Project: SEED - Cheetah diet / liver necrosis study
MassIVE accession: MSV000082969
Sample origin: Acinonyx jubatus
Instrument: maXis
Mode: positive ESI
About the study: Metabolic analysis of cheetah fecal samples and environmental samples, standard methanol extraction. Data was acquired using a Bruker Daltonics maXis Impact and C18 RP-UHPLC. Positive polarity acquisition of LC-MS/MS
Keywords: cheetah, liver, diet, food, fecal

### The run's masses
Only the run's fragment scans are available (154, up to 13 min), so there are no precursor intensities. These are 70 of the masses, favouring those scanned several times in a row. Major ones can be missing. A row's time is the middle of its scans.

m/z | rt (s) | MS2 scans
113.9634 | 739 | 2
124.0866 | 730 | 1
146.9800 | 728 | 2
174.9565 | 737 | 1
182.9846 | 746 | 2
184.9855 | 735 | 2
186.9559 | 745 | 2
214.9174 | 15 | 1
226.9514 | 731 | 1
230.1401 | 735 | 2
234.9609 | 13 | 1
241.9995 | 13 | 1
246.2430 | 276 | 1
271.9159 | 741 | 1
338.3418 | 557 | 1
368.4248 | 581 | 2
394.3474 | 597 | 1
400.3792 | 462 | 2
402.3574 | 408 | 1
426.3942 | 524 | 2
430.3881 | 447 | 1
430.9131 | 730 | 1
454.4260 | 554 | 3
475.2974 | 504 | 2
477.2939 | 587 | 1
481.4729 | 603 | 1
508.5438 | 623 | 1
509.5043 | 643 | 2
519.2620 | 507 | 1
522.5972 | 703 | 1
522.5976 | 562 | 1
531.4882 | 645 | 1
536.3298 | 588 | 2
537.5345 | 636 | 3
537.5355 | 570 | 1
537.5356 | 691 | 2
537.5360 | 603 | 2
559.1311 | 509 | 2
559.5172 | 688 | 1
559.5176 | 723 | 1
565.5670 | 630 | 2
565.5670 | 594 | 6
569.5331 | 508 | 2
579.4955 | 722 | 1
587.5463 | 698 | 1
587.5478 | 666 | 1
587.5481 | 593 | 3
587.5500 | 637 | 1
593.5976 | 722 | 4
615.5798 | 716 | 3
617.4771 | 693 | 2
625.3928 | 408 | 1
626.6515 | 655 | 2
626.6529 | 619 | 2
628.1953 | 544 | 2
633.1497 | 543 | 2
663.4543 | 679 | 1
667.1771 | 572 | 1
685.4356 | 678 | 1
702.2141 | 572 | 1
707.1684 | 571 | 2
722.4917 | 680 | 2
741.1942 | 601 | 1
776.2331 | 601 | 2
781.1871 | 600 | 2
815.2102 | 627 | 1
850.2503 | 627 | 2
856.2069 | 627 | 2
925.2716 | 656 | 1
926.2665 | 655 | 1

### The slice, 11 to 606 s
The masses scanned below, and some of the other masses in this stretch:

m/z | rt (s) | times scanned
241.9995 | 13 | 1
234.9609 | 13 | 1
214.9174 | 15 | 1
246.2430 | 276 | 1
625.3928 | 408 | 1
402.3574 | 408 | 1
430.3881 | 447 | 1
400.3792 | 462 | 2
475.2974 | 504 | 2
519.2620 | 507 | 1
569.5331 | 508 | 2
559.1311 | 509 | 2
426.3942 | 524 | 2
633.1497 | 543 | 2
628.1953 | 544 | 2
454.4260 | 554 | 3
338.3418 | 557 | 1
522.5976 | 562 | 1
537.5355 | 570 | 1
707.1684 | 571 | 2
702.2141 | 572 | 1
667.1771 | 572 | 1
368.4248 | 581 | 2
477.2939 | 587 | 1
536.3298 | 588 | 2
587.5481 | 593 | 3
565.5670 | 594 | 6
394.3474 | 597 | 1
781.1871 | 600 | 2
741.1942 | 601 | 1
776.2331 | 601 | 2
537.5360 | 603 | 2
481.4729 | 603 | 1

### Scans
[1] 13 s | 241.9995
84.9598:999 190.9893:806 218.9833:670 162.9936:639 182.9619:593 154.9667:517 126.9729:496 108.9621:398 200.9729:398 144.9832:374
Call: Reads as inorganic or metal-containing ion. (p = 0.80)

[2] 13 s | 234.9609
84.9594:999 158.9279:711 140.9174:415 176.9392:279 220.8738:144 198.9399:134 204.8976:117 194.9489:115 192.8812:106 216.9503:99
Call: Reads as inorganic or metal-containing ion. (p = 0.80)

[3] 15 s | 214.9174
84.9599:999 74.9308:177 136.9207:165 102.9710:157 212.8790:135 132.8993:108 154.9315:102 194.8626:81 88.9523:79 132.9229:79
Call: Reads as inorganic or metal-containing ion. (p = 0.80)

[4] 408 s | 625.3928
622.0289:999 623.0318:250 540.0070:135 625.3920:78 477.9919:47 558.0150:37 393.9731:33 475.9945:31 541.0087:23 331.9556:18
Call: Ion formula probably C34H57O10+. This spectrum alone may not be enough to confirm it. Some main peaks are unassigned, so the spectrum may be mixed.

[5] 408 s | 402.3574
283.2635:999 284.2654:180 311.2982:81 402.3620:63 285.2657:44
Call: [M]+ of C23H48NO4; probably 2-hexadecanoyloxyethyl-bis(2-hydroxyethyl)-methylazanium, CCCCCCCCCCCCCCCC(=O)OCC[N+](C)(CCO)CCO or a near isomer. (p = 0.70).
Peak formulas, by exact mass: 402.3620 C23H48NO4+ (precursor) | 283.2635 C18H35O2+ (loss of C5H13NO2)

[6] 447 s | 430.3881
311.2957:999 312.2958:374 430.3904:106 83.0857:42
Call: Tentatively bis(2-hydroxyethyl)-methyl-(2-octadecanoyloxyethyl)azanium, CCCCCCCCCCCCCCCCCC(=O)OCC[N+](C)(CCO)CCO or a related isomer (C25H52NO4, [M]+). (p = 0.62).
Peak formulas, by exact mass: 430.3904 C25H52NO4+ (precursor) | 311.2957 C20H39O2+ (loss of C5H13NO2) | 83.0857 C6H11+

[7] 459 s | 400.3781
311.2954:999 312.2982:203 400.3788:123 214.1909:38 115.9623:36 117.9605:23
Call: Ion formula probably C24H50NO3+. (p = 0.90).
Peak formulas, by exact mass: 400.3788 C24H50NO3+ (precursor) | 311.2954 C20H39O2+ (loss of C4H11NO)
Structure candidates for C24H50NO3 [M]+, most likely first: 2-hydroxyethyl-dimethyl-(2-octadecanoyloxyethyl)azanium, CCCCCCCCCCCCCCCCCC(=O)OCC[N+](C)(C)CCO (0.42) | none of these (0.58)

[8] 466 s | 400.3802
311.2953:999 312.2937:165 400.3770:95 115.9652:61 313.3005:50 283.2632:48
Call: Ion formula probably C24H50NO3+. (p = 0.86).
Peak formulas, by exact mass: 400.3770 C24H50NO3+ (precursor) | 311.2953 C20H39O2+ (loss of C4H11NO) | 283.2632 C18H35O2+ (loss of C6H15NO)
Structure candidates for C24H50NO3 [M]+, most likely first: 2-hydroxyethyl-dimethyl-(2-octadecanoyloxyethyl)azanium, CCCCCCCCCCCCCCCCCC(=O)OCC[N+](C)(C)CCO (0.45) | none of these (0.55)

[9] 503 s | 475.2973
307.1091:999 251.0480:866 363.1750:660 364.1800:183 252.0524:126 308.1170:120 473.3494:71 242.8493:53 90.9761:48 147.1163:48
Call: Ion C28H44O4P+, likely [M+H]+ of C28H43O4P; structure open. (p = 0.89).
Peak formulas, by exact mass: 308.1170 C16H21O4P+• | 307.1091 C16H20O4P+ (loss of C12H24) | 147.1163 C11H15+

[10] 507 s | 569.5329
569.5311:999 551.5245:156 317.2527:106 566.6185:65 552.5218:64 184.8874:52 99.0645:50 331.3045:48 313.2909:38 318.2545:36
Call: Ion formula probably C39H69O2+. This scan alone may not settle the call.

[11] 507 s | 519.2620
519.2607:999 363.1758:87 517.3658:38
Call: Comes out with scan 9, and together they fit one molecule, C28H43O4P, as [M+H]+ there and [M+2Na-H]+ here. Going by this scan only: Ion formula probably C32H36N2NaO3+. Another ion of the same compound would help confirm this. (p = 0.77).
Peak formulas, by exact mass: 519.2607 C32H36N2NaO3+ (precursor) | 363.1758 C27H23O+ (loss of C5H13N2NaO2)

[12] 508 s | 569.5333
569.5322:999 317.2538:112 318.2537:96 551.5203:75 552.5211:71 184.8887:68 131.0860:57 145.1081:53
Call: Reads as inorganic or metal-containing ion. This scan alone may not settle the call. (p = 0.78)

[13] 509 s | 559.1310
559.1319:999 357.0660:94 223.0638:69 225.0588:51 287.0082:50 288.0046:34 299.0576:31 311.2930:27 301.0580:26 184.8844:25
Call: Reads as siloxane background ion. This scan alone may not settle the call. (p = 0.93)

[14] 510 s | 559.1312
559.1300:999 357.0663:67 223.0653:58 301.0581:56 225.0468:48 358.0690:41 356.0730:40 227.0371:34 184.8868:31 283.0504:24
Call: Reads as siloxane background ion. This scan alone may not settle the call. (p = 0.93)

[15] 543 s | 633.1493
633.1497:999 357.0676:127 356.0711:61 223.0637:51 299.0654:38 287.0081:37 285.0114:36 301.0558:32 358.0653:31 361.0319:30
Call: Tentative formulas, best first: C26H35O14P2+ 0.18.

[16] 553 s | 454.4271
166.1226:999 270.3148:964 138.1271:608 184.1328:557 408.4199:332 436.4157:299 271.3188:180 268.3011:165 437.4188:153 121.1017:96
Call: Tentatively 10-(octadecylamino)-10-oxodecanoic acid, CCCCCCCCCCCCCCCCCCNC(=O)CCCCCCCCC(=O)O or a related isomer (C28H55NO3, [M+H]+). (p = 0.69). Likely class: Fatty Acyls.
Peak formulas, by exact mass: 436.4157 C28H54NO2+ (loss of H2O) | 408.4199 C27H54NO+ (loss of CH2O2) | 270.3148 C18H40N+ (loss of C10H16O3) | 268.3011 C18H38N+ (loss of C10H18O3) | 184.1328 C10H18NO2+ | 166.1226 C10H16NO+ | 138.1271 C9H16N+ | 121.1017 C9H13+

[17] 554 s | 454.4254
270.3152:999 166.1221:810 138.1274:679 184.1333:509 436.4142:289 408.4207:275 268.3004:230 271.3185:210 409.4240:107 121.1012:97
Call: Tentatively 10-(octadecylamino)-10-oxodecanoic acid, CCCCCCCCCCCCCCCCCCNC(=O)CCCCCCCCC(=O)O or a related isomer (C28H55NO3, [M+H]+). (p = 0.69).
Peak formulas, by exact mass: 436.4142 C28H54NO2+ (loss of H2O) | 408.4207 C27H54NO+ (loss of CH2O2) | 270.3152 C18H40N+ (loss of C10H16O3) | 268.3004 C18H38N+ (loss of C10H18O3) | 184.1333 C10H18NO2+ | 166.1221 C10H16NO+ | 138.1274 C9H16N+ | 121.1012 C9H13+

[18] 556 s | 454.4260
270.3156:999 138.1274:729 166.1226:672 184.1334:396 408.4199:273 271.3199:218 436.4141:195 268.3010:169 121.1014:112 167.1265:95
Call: Tentatively 10-(octadecylamino)-10-oxodecanoic acid, CCCCCCCCCCCCCCCCCCNC(=O)CCCCCCCCC(=O)O or a related isomer (C28H55NO3, [M+H]+). (p = 0.69).
Peak formulas, by exact mass: 436.4141 C28H54NO2+ (loss of H2O) | 408.4199 C27H54NO+ (loss of CH2O2) | 270.3156 C18H40N+ (loss of C10H16O3) | 268.3010 C18H38N+ (loss of C10H18O3) | 184.1334 C10H18NO2+ | 166.1226 C10H16NO+ | 138.1274 C9H16N+ | 121.1014 C9H13+

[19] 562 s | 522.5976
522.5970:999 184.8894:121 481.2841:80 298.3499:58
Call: Ion formula probably C36H76N+.

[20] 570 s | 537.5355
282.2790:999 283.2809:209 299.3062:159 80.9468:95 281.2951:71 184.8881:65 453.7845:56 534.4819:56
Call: Tentatively N-[2-(hexadecanoylamino)ethyl]hexadecanamide, CCCCCCCCCCCCCCCC(=O)NCCNC(=O)CCCCCCCCCCCCCCC or a related isomer (C34H68N2O2, [M+H]+). (p = 0.66).
Peak formulas, by exact mass: 299.3062 C18H39N2O+ | 282.2790 C18H36NO+ | 281.2951 C18H37N2+

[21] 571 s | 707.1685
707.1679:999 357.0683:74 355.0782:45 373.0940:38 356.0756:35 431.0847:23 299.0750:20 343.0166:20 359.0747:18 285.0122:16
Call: Reads as siloxane background ion. This scan alone may not settle the call. (p = 0.93)

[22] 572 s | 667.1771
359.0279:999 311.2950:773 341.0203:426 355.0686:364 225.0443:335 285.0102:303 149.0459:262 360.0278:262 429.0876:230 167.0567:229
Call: Reads as siloxane background ion. (p = 0.95)

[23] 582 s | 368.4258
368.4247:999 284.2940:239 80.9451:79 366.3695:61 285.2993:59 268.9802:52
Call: Ion formula probably C25H54N+.

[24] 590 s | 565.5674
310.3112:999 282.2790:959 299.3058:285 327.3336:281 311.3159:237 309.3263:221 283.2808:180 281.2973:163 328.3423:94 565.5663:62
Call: [M+H]+ of C36H72N2O2; probably N-[2-(hexadecanoylamino)ethyl]octadecanamide, CCCCCCCCCCCCCCCCCC(=O)NCCNC(=O)CCCCCCCCCCCCCCC or a near isomer. (p = 0.73).
Peak formulas, by exact mass: 565.5663 C36H73N2O2+ (precursor) | 310.3112 C20H40NO+ | 309.3263 C20H41N2+ | 299.3058 C18H39N2O+ | 282.2790 C18H36NO+

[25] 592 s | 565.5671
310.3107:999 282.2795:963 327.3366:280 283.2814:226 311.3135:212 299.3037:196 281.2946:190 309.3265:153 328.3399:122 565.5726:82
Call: [M+H]+ of C36H72N2O2; probably N-[2-(hexadecanoylamino)ethyl]octadecanamide, CCCCCCCCCCCCCCCCCC(=O)NCCNC(=O)CCCCCCCCCCCCCCC or a near isomer. (p = 0.73).
Peak formulas, by exact mass: 565.5726 C36H73N2O2+ (precursor) | 327.3366 C20H43N2O+ | 310.3107 C20H40NO+ | 309.3265 C20H41N2+ | 282.2795 C18H36NO+ | 281.2946 C18H37N2+

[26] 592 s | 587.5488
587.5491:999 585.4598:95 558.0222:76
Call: Elutes with scan 24, and the two masses fit one molecule, C36H72N2O2, as [M+H]+ there and [M+Na]+ here. The ion is then C36H72N2NaO2+.

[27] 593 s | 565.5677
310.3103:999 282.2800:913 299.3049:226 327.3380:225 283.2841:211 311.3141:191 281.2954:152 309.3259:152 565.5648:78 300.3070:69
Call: [M+H]+ of C36H72N2O2; probably N-[2-(hexadecanoylamino)ethyl]octadecanamide, CCCCCCCCCCCCCCCCCC(=O)NCCNC(=O)CCCCCCCCCCCCCCC or a near isomer. (p = 0.73).
Peak formulas, by exact mass: 565.5648 C36H73N2O2+ (precursor) | 327.3380 C20H43N2O+ | 310.3103 C20H40NO+ | 309.3259 C20H41N2+ | 299.3049 C18H39N2O+ | 282.2800 C18H36NO+ | 281.2954 C18H37N2+

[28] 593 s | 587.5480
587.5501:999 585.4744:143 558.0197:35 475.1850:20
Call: Comes out with scan 24, and the two masses fit one molecule, C36H72N2O2, as [M+H]+ there and [M+Na]+ here. So this ion is probably C36H72N2NaO2+.

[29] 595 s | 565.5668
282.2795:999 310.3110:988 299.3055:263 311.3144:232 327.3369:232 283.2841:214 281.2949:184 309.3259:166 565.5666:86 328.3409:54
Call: [M+H]+ of C36H72N2O2; probably N-[2-(hexadecanoylamino)ethyl]octadecanamide, CCCCCCCCCCCCCCCCCC(=O)NCCNC(=O)CCCCCCCCCCCCCCC or a near isomer. (p = 0.73). Likely class: Fatty Acyls.
Peak formulas, by exact mass: 565.5666 C36H73N2O2+ (precursor) | 327.3369 C20H43N2O+ | 310.3110 C20H40NO+ | 309.3259 C20H41N2+ | 299.3055 C18H39N2O+ | 282.2795 C18H36NO+ | 281.2949 C18H37N2+

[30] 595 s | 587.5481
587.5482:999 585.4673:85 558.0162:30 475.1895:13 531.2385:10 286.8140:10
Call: Comes out with scan 24, and together they fit one molecule, C36H72N2O2, as [M+H]+ there and [M+Na]+ here. So this ion is probably C36H72N2NaO2+.

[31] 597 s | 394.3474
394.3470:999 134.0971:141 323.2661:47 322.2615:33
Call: Likely DODPA, CC(C)(C)CC(C)(C)c1ccc(Nc2ccc(C(C)(C)CC(C)(C)C)cc2)cc1 (C28H43N, [M+H]+). This scan alone may not settle the call. (p = 0.72).
Peak formulas, by exact mass: 394.3470 C28H44N+ (precursor) | 134.0971 C9H12N+
Structure candidates for C28H43N [M+H]+, most likely first: DODPA, CC(C)(C)CC(C)(C)c1ccc(Nc2ccc(C(C)(C)CC(C)(C)C)cc2)cc1 (0.72) | CCC(C)CC(C)(C)c1ccc(Nc2ccc(C(C)(C)CC(C)(C)C)cc2)cc1 (0.06) | CCCCCC(C)(C)c1ccc(Nc2ccc(C(C)(C)CCCCC)cc2)cc1 (0.03) | none of these (0.19)

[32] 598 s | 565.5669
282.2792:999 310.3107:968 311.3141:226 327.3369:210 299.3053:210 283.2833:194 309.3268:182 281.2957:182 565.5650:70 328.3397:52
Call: [M+H]+ of C36H72N2O2; probably N-[2-(hexadecanoylamino)ethyl]octadecanamide, CCCCCCCCCCCCCCCCCC(=O)NCCNC(=O)CCCCCCCCCCCCCCC or a near isomer. (p = 0.73).
Peak formulas, by exact mass: 565.5650 C36H73N2O2+ (precursor) | 327.3369 C20H43N2O+ | 310.3107 C20H40NO+ | 309.3268 C20H41N2+ | 299.3053 C18H39N2O+ | 282.2792 C18H36NO+ | 281.2957 C18H37N2+

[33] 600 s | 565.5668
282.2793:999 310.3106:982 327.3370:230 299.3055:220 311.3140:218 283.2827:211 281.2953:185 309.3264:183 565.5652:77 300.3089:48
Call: [M+H]+ of C36H72N2O2; probably N-[2-(hexadecanoylamino)ethyl]octadecanamide, CCCCCCCCCCCCCCCCCC(=O)NCCNC(=O)CCCCCCCCCCCCCCC or a near isomer. (p = 0.73).
Peak formulas, by exact mass: 565.5652 C36H73N2O2+ (precursor) | 327.3370 C20H43N2O+ | 310.3106 C20H40NO+ | 309.3264 C20H41N2+ | 299.3055 C18H39N2O+ | 282.2793 C18H36NO+ | 281.2953 C18H37N2+

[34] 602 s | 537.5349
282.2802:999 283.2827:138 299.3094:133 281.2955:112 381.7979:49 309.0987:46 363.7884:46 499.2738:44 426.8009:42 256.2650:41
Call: Tentatively N-[2-(hexadecanoylamino)ethyl]hexadecanamide, CCCCCCCCCCCCCCCC(=O)NCCNC(=O)CCCCCCCCCCCCCCC or a related isomer (C34H68N2O2, [M+H]+). (p = 0.64).
Peak formulas, by exact mass: 282.2802 C18H36NO+ | 281.2955 C18H37N2+ | 256.2650 C16H34NO+

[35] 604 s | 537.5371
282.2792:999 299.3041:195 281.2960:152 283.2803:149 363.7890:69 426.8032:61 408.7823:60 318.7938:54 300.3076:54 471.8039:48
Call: Tentatively N-[2-(hexadecanoylamino)ethyl]hexadecanamide, CCCCCCCCCCCCCCCC(=O)NCCNC(=O)CCCCCCCCCCCCCCC or a related isomer (C34H68N2O2, [M+H]+). (p = 0.65).
Peak formulas, by exact mass: 282.2792 C18H36NO+ | 281.2960 C18H37N2+

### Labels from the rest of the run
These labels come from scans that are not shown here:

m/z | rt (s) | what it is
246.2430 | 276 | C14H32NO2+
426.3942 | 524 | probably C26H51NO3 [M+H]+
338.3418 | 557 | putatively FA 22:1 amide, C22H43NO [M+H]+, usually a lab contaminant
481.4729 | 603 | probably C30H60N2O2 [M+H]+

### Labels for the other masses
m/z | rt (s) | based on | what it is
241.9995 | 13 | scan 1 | probably an inorganic or metal-containing ion
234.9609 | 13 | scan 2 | probably an inorganic or metal-containing ion
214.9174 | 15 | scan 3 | probably an inorganic or metal-containing ion
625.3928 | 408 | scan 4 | tentatively C34H57O10+ (the spectrum may be mixed)
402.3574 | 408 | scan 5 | likely 2-hexadecanoyloxyethyl-bis(2-hydroxyethyl)-methylazanium or an isomer, C23H48NO4 [M]+, usually a lab contaminant
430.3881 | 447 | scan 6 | tentatively bis(2-hydroxyethyl)-methyl-(2-octadecanoyloxyethyl)azanium or an isomer, C25H52NO4 [M]+, usually a lab contaminant
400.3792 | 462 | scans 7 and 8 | tentatively C24H50NO3+
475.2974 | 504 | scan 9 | probably C28H43O4P [M+H]+
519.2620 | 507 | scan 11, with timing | tentatively C32H36N2NaO3+, though it may just be [M+2Na-H]+ of the molecule that gives 475.2974 (C28H43O4P)
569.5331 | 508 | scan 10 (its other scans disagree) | tentatively C39H69O2+
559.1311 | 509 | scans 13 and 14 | probably a siloxane background ion
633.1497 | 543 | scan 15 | unknown
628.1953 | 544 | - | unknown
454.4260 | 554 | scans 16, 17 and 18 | tentatively 10-(octadecylamino)-10-oxodecanoic acid or an isomer, C28H55NO3 [M+H]+, usually a lab contaminant
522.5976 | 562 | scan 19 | tentatively C36H76N+
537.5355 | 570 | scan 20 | tentatively N-[2-(hexadecanoylamino)ethyl]hexadecanamide or an isomer, C34H68N2O2 [M+H]+, usually a lab contaminant
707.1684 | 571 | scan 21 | probably a siloxane background ion
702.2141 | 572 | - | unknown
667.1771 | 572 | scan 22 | probably a siloxane background ion
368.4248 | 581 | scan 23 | tentatively C25H54N+
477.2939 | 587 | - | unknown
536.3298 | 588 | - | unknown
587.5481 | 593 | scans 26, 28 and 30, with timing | probably [M+Na]+ of the molecule that gives 565.5670 (likely N-[2-(hexadecanoylamino)ethyl]octadecanamide or an isomer), usually a lab contaminant
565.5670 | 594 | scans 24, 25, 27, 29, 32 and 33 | likely N-[2-(hexadecanoylamino)ethyl]octadecanamide or an isomer, C36H72N2O2 [M+H]+, usually a lab contaminant
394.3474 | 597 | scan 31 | likely DODPA, C28H43N [M+H]+, usually a lab contaminant
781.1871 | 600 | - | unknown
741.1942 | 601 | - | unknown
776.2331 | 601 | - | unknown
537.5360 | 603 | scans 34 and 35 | tentatively N-[2-(hexadecanoylamino)ethyl]hexadecanamide or an isomer, C34H68N2O2 [M+H]+, usually a lab contaminant

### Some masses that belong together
- At 594 s, 2 masses probably come from one molecule, likely N-[2-(hexadecanoylamino)ethyl]octadecanamide or an isomer (C36H72N2O2), usually a lab contaminant: 565.5670 [M+H]+ and 587.5481 [M+Na]+.